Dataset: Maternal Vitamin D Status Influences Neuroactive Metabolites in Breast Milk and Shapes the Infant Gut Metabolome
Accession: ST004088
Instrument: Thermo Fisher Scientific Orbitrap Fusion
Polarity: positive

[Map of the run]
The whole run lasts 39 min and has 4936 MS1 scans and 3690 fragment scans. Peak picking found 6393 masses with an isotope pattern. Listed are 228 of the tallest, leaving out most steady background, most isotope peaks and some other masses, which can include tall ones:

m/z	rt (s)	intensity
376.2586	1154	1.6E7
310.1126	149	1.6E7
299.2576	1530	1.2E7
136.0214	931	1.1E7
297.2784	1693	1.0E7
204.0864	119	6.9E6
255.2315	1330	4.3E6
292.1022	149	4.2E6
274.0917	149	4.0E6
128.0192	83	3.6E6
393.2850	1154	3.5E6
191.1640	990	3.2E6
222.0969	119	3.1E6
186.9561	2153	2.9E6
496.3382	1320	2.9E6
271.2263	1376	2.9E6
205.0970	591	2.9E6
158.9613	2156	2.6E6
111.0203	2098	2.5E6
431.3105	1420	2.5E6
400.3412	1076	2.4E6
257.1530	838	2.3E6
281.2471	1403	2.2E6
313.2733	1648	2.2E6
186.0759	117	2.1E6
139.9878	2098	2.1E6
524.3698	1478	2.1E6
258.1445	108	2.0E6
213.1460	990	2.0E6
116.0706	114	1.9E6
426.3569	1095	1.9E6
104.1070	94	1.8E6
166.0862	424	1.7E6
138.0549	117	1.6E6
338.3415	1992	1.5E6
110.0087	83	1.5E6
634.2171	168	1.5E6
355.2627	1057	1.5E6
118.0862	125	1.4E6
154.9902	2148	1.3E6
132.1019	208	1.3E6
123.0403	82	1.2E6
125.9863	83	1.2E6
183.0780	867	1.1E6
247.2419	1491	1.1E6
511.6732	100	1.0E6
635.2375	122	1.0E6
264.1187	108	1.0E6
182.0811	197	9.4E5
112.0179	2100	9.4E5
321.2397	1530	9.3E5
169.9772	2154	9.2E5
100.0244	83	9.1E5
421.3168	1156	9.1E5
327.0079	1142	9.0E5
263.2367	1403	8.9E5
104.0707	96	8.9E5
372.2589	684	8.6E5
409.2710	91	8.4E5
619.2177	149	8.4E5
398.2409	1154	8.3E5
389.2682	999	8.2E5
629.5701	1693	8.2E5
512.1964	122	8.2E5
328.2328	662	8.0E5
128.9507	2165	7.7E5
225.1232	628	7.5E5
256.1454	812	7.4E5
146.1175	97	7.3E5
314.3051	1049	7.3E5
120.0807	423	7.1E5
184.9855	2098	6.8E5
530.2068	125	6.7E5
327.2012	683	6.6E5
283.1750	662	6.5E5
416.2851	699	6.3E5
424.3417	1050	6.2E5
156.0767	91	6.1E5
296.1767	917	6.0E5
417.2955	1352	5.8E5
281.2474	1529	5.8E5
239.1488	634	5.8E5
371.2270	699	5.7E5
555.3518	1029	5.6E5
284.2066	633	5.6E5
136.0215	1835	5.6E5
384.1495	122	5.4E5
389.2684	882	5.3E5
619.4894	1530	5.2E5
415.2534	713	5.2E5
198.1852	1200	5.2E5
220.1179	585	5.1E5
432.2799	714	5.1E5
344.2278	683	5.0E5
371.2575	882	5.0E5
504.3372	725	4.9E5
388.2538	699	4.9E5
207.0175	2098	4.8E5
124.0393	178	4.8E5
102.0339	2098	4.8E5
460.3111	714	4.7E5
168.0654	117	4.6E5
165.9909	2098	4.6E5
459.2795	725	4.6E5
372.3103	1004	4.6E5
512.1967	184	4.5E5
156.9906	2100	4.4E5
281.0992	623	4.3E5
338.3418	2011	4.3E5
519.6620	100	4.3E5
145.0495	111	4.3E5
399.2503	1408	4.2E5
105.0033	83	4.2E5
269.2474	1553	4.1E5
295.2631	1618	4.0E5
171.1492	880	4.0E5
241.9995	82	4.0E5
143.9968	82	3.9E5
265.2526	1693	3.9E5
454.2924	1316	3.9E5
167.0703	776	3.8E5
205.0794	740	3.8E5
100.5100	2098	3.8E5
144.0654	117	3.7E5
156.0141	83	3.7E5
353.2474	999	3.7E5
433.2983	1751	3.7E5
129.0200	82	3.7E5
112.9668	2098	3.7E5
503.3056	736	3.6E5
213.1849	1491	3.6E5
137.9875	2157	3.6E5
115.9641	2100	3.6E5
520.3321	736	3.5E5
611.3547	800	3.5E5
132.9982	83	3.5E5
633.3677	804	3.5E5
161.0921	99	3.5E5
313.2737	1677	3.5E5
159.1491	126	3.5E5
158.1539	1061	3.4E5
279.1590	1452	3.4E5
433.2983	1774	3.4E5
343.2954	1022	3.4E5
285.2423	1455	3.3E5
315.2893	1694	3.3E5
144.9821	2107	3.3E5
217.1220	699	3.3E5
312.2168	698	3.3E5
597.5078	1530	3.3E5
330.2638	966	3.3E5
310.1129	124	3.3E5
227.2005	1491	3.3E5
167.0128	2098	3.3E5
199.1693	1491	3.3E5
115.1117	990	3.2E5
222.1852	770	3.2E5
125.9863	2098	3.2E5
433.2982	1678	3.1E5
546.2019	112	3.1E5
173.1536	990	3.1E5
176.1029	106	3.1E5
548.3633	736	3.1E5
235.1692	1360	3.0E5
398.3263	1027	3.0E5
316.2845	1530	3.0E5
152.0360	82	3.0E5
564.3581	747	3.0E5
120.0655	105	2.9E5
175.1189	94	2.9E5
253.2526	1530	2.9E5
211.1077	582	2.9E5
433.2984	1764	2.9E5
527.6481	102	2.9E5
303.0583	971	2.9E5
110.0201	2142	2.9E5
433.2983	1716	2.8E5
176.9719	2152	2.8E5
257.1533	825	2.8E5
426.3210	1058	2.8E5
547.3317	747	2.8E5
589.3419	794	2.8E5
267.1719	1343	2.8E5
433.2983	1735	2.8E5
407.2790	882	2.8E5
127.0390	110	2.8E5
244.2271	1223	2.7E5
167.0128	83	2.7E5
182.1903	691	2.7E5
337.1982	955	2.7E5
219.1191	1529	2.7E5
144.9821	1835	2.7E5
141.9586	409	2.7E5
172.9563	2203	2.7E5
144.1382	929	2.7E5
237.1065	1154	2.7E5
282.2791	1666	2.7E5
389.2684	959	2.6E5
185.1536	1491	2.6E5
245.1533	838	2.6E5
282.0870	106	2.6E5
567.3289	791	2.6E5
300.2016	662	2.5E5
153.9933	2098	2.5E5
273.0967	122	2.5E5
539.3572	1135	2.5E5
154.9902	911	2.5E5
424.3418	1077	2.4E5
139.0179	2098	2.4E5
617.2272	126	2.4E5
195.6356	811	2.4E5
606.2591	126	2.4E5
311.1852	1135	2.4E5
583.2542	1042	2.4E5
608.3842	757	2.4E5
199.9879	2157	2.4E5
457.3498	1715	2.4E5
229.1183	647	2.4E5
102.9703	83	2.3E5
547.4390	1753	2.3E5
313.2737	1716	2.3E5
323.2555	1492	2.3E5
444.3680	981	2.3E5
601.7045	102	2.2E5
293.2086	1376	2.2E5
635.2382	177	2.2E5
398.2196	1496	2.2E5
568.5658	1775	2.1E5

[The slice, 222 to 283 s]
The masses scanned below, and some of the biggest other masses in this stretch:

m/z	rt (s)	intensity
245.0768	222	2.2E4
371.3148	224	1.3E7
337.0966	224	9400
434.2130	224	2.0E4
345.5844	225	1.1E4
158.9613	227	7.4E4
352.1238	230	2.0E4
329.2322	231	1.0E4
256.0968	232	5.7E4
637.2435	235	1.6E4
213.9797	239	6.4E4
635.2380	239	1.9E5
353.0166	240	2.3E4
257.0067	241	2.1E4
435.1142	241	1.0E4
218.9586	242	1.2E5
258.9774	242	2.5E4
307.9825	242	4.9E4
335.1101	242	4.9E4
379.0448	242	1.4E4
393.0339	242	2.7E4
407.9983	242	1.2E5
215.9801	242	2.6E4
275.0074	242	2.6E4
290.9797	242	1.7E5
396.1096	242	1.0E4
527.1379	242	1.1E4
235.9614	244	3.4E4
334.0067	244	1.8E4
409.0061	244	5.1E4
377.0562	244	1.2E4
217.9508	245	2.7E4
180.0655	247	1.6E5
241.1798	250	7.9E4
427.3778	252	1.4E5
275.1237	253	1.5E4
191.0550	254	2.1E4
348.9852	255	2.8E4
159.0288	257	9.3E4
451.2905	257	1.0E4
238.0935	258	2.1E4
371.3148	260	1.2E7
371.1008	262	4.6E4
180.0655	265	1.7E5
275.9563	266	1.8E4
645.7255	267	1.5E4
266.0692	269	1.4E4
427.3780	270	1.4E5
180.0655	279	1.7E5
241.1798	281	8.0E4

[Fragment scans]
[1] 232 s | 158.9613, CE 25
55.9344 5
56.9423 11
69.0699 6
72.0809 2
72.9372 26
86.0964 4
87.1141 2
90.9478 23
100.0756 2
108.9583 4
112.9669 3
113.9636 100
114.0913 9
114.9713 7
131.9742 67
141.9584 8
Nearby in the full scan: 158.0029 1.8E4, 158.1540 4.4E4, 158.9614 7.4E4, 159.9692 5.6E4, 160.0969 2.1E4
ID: Likely salt cluster ion. (p = 0.80)

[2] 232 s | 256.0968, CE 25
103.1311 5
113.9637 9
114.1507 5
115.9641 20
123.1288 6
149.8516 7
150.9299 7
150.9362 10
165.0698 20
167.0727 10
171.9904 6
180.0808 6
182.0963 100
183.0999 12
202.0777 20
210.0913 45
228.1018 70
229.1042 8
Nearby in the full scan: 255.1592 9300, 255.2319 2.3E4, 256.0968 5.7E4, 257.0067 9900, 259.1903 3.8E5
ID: Mass differences fit CO to 228.1018, CH2O2 to 210.0913, C2H2O3 to 182.0963. Tentative formulas, best first: C15H14NO3+ 0.93. If right, neutral C15H13NO3, [M+H]+. Assuming C15H14NO3+: fragment formulas: 228.1018 C14H14NO2+, 210.0913 C14H12NO+, 182.0963 C13H12N+, 180.0808 C13H10N+, 165.0698 C13H9+. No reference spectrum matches.

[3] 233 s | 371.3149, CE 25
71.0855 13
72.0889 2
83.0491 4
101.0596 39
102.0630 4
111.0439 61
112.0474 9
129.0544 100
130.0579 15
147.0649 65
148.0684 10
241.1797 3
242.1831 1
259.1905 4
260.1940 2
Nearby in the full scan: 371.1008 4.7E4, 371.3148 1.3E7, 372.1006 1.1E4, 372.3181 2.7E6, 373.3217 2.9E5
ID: Putatively Di(2-ethylhexyl) adipate (C22H42O4, [M+H]+): CCCCC(CC)COC(=O)CCCCC(=O)OCC(CC)CCCC A positional isomer or stereoisomer could give the same spectrum. Belongs to Lipids and lipid-like molecules / Fatty Acyls.
Peak assignments:
  71.0855 C5H11+
  83.0491 C5H7O+
  101.0596 C5H9O2+
  111.0439 C6H7O2+
  129.0544 C6H9O3+
  147.0649 C6H11O4+
  241.1797 C14H25O3+
  259.1905 C14H27O4+

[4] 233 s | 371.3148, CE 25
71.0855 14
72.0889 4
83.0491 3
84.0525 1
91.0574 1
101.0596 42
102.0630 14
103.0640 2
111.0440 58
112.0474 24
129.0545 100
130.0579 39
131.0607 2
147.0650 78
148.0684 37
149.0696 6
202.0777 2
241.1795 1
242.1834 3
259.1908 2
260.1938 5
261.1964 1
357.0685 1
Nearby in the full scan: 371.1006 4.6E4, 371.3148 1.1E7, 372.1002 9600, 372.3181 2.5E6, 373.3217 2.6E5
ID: C22H42O4, [M+H]+: Di(2-ethylhexyl) adipate or an isomer (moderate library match). CCCCC(CC)COC(=O)CCCCC(=O)OCC(CC)CCCC.
Peak assignments:
  71.0855 C5H11+
  83.0491 C5H7O+
  101.0596 C5H9O2+
  111.0440 C6H7O2+
  129.0545 C6H9O3+
  147.0650 C6H11O4+
  241.1795 C14H25O3+
  259.1908 C14H27O4+

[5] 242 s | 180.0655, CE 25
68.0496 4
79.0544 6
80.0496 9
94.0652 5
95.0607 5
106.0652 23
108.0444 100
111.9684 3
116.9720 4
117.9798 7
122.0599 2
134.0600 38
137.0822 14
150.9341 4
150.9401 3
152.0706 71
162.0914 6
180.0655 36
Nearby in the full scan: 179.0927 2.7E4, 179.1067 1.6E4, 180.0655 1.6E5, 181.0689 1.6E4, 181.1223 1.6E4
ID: The ion is C9H10NO3+. (p = 1.00).
Candidates, with the chance of each:
  2-[2-formyl-5-(hydroxymethyl)pyrrol-1-yl]propanoic acid, CC(C(=O)O)n1c(C=O)ccc1CO as [M+H-H2O]+ (in silico) (0.13)
  CC1C(=O)OCc2ccc(C=O)n21 as [M+H]+ (0.11)
  something else (0.76)
Peak assignments:
  68.0496 C4H6N+
  79.0544 C6H7+
  80.0496 C5H6N+
  94.0652 C6H8N+ (loss of C3H2O3)
  106.0652 C7H8N+ (loss of C2H2O3)
  108.0444 C6H6NO+ (loss of C3H4O2)
  134.0600 C8H8NO+ (loss of CH2O2)
  152.0706 C8H10NO2+ (loss of CO)
  180.0655 C9H10NO3+ (precursor)

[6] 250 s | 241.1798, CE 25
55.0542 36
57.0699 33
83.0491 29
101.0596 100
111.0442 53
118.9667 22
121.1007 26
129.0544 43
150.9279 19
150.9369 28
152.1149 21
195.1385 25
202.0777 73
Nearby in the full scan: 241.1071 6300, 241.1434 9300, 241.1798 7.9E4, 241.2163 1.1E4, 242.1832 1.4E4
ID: The ion is C14H25O3+. (p = 0.99).
Peak assignments:
  55.0542 C4H7+
  57.0699 C4H9+
  83.0491 C5H7O+
  101.0596 C5H9O2+
  111.0442 C6H7O2+
  121.1007 C9H13+
  129.0544 C6H9O3+
  195.1385 C12H19O2+ (loss of C2H6O)

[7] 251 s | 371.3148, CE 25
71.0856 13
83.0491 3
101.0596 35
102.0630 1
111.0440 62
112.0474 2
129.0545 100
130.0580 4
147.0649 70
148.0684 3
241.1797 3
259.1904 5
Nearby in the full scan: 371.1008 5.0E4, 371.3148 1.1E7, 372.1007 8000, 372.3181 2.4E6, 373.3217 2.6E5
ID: Putatively Di(2-ethylhexyl) adipate (C22H42O4, [M+H]+): CCCCC(CC)COC(=O)CCCCC(=O)OCC(CC)CCCC Isomers are not excluded.
Peak assignments:
  71.0856 C5H11+
  83.0491 C5H7O+
  101.0596 C5H9O2+
  111.0440 C6H7O2+
  129.0545 C6H9O3+
  147.0649 C6H11O4+
  241.1797 C14H25O3+
  259.1904 C14H27O4+

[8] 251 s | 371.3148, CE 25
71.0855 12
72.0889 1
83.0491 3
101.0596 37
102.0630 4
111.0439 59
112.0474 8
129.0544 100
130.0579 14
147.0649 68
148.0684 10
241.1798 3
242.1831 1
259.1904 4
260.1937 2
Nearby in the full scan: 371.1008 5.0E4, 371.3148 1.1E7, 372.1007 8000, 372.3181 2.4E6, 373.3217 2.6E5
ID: C22H42O4, seen as [M+H]+. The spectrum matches Di(2-ethylhexyl) adipate, C(C)CCC(CC)COC(=O)CCCCC(=O)OCC(CC)CCCC (MSI level 2).
Peak assignments:
  71.0855 C5H11+
  83.0491 C5H7O+
  101.0596 C5H9O2+
  111.0439 C6H7O2+
  129.0544 C6H9O3+
  147.0649 C6H11O4+
  241.1798 C14H25O3+
  259.1904 C14H27O4+

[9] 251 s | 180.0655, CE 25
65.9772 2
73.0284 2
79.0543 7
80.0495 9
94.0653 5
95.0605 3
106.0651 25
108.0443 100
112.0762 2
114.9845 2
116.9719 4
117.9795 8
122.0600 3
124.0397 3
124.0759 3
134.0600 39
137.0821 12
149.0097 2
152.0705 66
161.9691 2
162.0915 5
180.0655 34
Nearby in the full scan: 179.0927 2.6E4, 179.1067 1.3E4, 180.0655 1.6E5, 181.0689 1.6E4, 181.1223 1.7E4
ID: The ion is C9H10NO3+. (p = 1.00).
Candidates, with the chance of each:
  2-[2-formyl-5-(hydroxymethyl)pyrrol-1-yl]propanoic acid, CC(C(=O)O)n1c(C=O)ccc1CO as [M+H-H2O]+ (in silico) (0.13)
  CC1C(=O)OCc2ccc(C=O)n21 as [M+H]+ (0.11)
  something else (0.76)
Peak assignments:
  79.0543 C6H7+
  80.0495 C5H6N+
  94.0653 C6H8N+ (loss of C3H2O3)
  106.0651 C7H8N+ (loss of C2H2O3)
  108.0443 C6H6NO+ (loss of C3H4O2)
  134.0600 C8H8NO+ (loss of CH2O2)
  152.0705 C8H10NO2+ (loss of CO)
  180.0655 C9H10NO3+ (precursor)

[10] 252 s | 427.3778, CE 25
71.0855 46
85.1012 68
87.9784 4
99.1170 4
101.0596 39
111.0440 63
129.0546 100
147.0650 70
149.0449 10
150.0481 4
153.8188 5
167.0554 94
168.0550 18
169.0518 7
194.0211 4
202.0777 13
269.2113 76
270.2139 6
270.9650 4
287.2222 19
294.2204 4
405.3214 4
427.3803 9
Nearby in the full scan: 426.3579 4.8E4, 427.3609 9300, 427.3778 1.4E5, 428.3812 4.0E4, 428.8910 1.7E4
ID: C26H51O4+; most likely C26H50O4 as [M+H]+. No structure assigned. (p = 0.99). Likely class: Fatty Acyls.
Candidates for C26H50O4 [M+H]+, with the chance of each:
  bis(8-methylnonyl) hexanedioate, CC(C)CCCCCCCOC(=O)CCCCC(=O)OCCCCCCCC(C)C (0.21)
  didecyl hexanedioate, CCCCCCCCCCOC(=O)CCCCC(=O)OCCCCCCCCCC (0.05)
  CC(C)CCCC(C)CCOC(=O)CCCCC(=O)OCCC(C)CCCC(C)C (in silico) (0.04)
  bis(5-methyl-2-propan-2-ylhexyl) hexanedioate, CC(C)CCC(COC(=O)CCCCC(=O)OCC(CCC(C)C)C(C)C)C(C)C (0.04)
  bis(2-ethyloctyl) hexanedioate, CCCCCCC(CC)COC(=O)CCCCC(=O)OCC(CC)CCCCCC (0.04)
  something else (0.62)
Peak assignments:
  71.0855 C5H11+
  85.1012 C6H13+
  99.1170 C7H15+
  101.0596 C5H9O2+
  111.0440 C6H7O2+
  129.0546 C6H9O3+
  147.0650 C6H11O4+
  269.2113 C16H29O3+
  287.2222 C16H31O4+
  427.3803 C26H51O4+ (precursor)

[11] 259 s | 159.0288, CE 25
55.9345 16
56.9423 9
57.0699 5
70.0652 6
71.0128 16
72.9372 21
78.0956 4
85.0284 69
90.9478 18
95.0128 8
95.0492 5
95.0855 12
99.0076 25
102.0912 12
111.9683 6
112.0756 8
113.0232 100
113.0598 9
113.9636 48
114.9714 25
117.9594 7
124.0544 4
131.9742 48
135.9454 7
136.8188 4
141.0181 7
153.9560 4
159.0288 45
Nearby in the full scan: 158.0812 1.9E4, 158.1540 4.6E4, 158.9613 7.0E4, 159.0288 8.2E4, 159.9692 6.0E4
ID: The ion is C6H7O5+. (p = 0.99).
Candidates for C6H6O5 [M+H]+, with the chance of each:
  2-[(2S)-3-hydroxy-5-oxo-2H-furan-2-yl]acetic acid, O=C(O)CC1OC(=O)C=C1O (0.04)
  4,6-dihydroxy-2H-pyran-2-carboxylic acid, O=C(O)C1C=C(O)C=C(O)O1 (0.03)
  2-(4-hydroxy-5-oxo-2H-furan-2-yl)acetic acid, O=C(O)CC1C=C(O)C(=O)O1 (0.03)
  something else (0.90)
Peak assignments:
  71.0128 C3H3O2+ (loss of C3H4O3)
  85.0284 C4H5O2+ (loss of C2H2O3)
  95.0128 C5H3O2+ (loss of CH2O2 + H2O)
  99.0076 C4H3O3+ (loss of C2H4O2)
  113.0232 C5H5O3+ (loss of CH2O2)
  141.0181 C6H5O4+ (loss of H2O)
  159.0288 C6H7O5+ (precursor)

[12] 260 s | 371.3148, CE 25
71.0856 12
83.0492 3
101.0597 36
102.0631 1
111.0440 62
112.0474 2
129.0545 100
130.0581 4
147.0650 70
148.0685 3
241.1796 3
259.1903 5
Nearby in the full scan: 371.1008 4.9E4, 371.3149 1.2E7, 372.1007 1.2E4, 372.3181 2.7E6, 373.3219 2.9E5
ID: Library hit: Di(2-ethylhexyl) adipate; C22H42O4; [M+H]+; CCCCC(CC)COC(=O)CCCCC(=O)OCC(CC)CCCC.
Peak assignments:
  71.0856 C5H11+
  83.0492 C5H7O+
  101.0597 C5H9O2+
  111.0440 C6H7O2+
  129.0545 C6H9O3+
  147.0650 C6H11O4+
  241.1796 C14H25O3+
  259.1903 C14H27O4+

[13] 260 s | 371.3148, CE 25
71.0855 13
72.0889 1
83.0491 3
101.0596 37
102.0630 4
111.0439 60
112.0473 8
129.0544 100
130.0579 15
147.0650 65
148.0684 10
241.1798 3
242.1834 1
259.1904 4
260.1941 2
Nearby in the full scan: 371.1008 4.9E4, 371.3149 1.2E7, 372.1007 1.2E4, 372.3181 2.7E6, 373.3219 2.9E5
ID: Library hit: Di(2-ethylhexyl) adipate; C22H42O4; [M+H]+; CCCCC(CC)COC(=O)CCCCC(=O)OCC(CC)CCCC. Regioisomers cannot be ruled out by MS2.
Peak assignments:
  71.0855 C5H11+
  83.0491 C5H7O+
  101.0596 C5H9O2+
  111.0439 C6H7O2+
  129.0544 C6H9O3+
  147.0650 C6H11O4+
  241.1798 C14H25O3+
  259.1904 C14H27O4+

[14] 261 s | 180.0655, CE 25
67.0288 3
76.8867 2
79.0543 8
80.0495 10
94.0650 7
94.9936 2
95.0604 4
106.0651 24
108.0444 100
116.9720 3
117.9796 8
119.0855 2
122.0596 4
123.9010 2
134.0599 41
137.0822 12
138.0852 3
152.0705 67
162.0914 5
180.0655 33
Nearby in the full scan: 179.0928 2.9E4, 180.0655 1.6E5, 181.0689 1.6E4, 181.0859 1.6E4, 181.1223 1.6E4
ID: The ion is C9H10NO3+. (p = 1.00).
Candidates, with the chance of each:
  2-[2-formyl-5-(hydroxymethyl)pyrrol-1-yl]propanoic acid, CC(C(=O)O)n1c(C=O)ccc1CO as [M+H-H2O]+ (in silico) (0.13)
  CC1C(=O)OCc2ccc(C=O)n21 as [M+H]+ (0.11)
  something else (0.76)
Peak assignments:
  79.0543 C6H7+
  80.0495 C5H6N+
  94.0650 C6H8N+ (loss of C3H2O3)
  106.0651 C7H8N+ (loss of C2H2O3)
  108.0444 C6H6NO+ (loss of C3H4O2)
  134.0599 C8H8NO+ (loss of CH2O2)
  152.0705 C8H10NO2+ (loss of CO)
  180.0655 C9H10NO3+ (precursor)

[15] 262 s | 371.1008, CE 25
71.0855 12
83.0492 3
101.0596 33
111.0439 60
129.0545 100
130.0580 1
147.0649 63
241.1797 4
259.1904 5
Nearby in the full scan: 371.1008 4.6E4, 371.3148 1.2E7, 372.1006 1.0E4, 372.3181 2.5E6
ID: Probably not a sample metabolite as such: magnesium adduct ion, MgC11H23O12+. (p = 0.54) The spectrum may be mixed.

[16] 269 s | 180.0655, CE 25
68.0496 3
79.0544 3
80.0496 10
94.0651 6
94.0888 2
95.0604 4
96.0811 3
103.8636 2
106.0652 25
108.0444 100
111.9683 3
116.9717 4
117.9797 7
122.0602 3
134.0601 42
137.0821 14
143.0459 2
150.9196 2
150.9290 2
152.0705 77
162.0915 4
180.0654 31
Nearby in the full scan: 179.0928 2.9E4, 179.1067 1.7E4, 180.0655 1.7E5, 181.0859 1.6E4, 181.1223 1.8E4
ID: The ion is C9H10NO3+. (p = 1.00).
Candidates, with the chance of each:
  2-[2-formyl-5-(hydroxymethyl)pyrrol-1-yl]propanoic acid, CC(C(=O)O)n1c(C=O)ccc1CO as [M+H-H2O]+ (in silico) (0.13)
  CC1C(=O)OCc2ccc(C=O)n21 as [M+H]+ (0.11)
  something else (0.76)
Peak assignments:
  80.0496 C5H6N+
  94.0651 C6H8N+ (loss of C3H2O3)
  106.0652 C7H8N+ (loss of C2H2O3)
  108.0444 C6H6NO+ (loss of C3H4O2)
  134.0601 C8H8NO+ (loss of CH2O2)
  152.0705 C8H10NO2+ (loss of CO)
  180.0654 C9H10NO3+ (precursor)

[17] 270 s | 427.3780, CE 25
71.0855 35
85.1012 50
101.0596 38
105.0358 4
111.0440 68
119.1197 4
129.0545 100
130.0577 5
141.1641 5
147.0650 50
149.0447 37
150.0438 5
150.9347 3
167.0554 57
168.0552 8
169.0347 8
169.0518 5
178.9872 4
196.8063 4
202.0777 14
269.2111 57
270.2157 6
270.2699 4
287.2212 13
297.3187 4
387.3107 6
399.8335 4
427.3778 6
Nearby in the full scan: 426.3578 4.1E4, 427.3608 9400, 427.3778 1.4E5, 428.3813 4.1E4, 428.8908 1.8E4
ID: C26H51O4+; most likely C26H50O4 as [M+H]+. No structure assigned. (p = 0.99).
Candidates for C26H50O4 [M+H]+, with the chance of each:
  bis(8-methylnonyl) hexanedioate, CC(C)CCCCCCCOC(=O)CCCCC(=O)OCCCCCCCC(C)C (0.21)
  didecyl hexanedioate, CCCCCCCCCCOC(=O)CCCCC(=O)OCCCCCCCCCC (0.05)
  CC(C)CCCC(C)CCOC(=O)CCCCC(=O)OCCC(C)CCCC(C)C (in silico) (0.04)
  bis(5-methyl-2-propan-2-ylhexyl) hexanedioate, CC(C)CCC(COC(=O)CCCCC(=O)OCC(CCC(C)C)C(C)C)C(C)C (0.04)
  bis(2-ethyloctyl) hexanedioate, CCCCCCC(CC)COC(=O)CCCCC(=O)OCC(CC)CCCCCC (0.04)
  something else (0.62)
Peak assignments:
  71.0855 C5H11+
  85.1012 C6H13+
  101.0596 C5H9O2+
  111.0440 C6H7O2+
  129.0545 C6H9O3+
  141.1641 C10H21+
  147.0650 C6H11O4+
  269.2111 C16H29O3+
  287.2212 C16H31O4+
  427.3778 C26H51O4+ (precursor)

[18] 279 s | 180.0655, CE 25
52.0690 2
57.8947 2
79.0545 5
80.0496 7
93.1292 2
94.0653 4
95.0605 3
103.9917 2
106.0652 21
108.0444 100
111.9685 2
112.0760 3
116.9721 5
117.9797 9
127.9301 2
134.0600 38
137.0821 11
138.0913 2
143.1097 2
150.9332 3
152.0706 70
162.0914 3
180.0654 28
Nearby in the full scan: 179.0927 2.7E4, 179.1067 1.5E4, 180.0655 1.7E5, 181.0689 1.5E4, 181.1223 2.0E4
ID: The ion is C9H10NO3+. (p = 1.00).
Candidates, with the chance of each:
  2-[2-formyl-5-(hydroxymethyl)pyrrol-1-yl]propanoic acid, CC(C(=O)O)n1c(C=O)ccc1CO as [M+H-H2O]+ (in silico) (0.13)
  CC1C(=O)OCc2ccc(C=O)n21 as [M+H]+ (0.11)
  something else (0.76)
Peak assignments:
  79.0545 C6H7+
  80.0496 C5H6N+
  94.0653 C6H8N+ (loss of C3H2O3)
  106.0652 C7H8N+ (loss of C2H2O3)
  108.0444 C6H6NO+ (loss of C3H4O2)
  134.0600 C8H8NO+ (loss of CH2O2)
  152.0706 C8H10NO2+ (loss of CO)
  180.0654 C9H10NO3+ (precursor)

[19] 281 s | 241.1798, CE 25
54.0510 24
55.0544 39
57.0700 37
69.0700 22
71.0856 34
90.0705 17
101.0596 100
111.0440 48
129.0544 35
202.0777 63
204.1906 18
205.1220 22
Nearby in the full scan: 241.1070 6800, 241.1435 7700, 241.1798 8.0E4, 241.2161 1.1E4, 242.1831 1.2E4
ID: The ion is C14H25O3+. (p = 0.99).
Peak assignments:
  55.0544 C4H7+
  57.0700 C4H9+
  69.0700 C5H9+
  71.0856 C5H11+
  101.0596 C5H9O2+
  111.0440 C6H7O2+
  129.0544 C6H9O3+

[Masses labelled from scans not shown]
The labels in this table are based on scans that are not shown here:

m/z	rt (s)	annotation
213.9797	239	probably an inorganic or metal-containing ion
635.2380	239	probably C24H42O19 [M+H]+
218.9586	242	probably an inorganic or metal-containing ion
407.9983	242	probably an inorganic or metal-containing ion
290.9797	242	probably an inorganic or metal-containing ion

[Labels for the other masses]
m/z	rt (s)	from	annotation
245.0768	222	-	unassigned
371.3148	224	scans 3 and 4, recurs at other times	putatively Di(2-ethylhexyl) adipate, C22H42O4 [M+H]+, usually a lab contaminant (perhaps background, or a peak's tail)
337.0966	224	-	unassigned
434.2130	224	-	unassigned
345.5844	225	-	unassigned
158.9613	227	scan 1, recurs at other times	probably a salt cluster ion (perhaps background, or a peak's tail)
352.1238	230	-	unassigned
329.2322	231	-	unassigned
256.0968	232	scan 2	unassigned
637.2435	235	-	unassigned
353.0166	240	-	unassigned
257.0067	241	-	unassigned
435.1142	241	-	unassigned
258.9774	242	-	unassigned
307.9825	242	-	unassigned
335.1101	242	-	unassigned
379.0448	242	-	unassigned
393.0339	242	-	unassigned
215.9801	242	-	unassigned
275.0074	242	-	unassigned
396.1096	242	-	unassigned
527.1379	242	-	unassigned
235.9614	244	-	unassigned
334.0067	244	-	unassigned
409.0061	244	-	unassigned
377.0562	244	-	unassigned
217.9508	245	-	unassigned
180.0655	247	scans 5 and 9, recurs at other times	C9H10NO3+ (perhaps background, or a peak's tail)
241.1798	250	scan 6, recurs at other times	C14H25O3+ (perhaps background, or a peak's tail)
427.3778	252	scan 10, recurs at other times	probably C26H50O4 [M+H]+ (perhaps background, or a peak's tail)
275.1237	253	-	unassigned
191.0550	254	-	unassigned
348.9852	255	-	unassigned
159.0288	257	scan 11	C6H7O5+
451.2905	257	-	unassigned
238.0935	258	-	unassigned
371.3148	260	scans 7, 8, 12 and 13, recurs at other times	putatively Di(2-ethylhexyl) adipate, C22H42O4 [M+H]+, usually a lab contaminant (perhaps background, or a peak's tail)
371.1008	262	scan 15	probably a magnesium adduct ion
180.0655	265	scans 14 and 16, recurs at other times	C9H10NO3+ (perhaps background, or a peak's tail)
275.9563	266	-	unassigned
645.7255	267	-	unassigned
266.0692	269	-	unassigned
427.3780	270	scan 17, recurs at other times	probably C26H50O4 [M+H]+ (perhaps background, or a peak's tail)
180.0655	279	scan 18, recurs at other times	C9H10NO3+ (perhaps background, or a peak's tail)
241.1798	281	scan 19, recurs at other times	C14H25O3+ (perhaps background, or a peak's tail)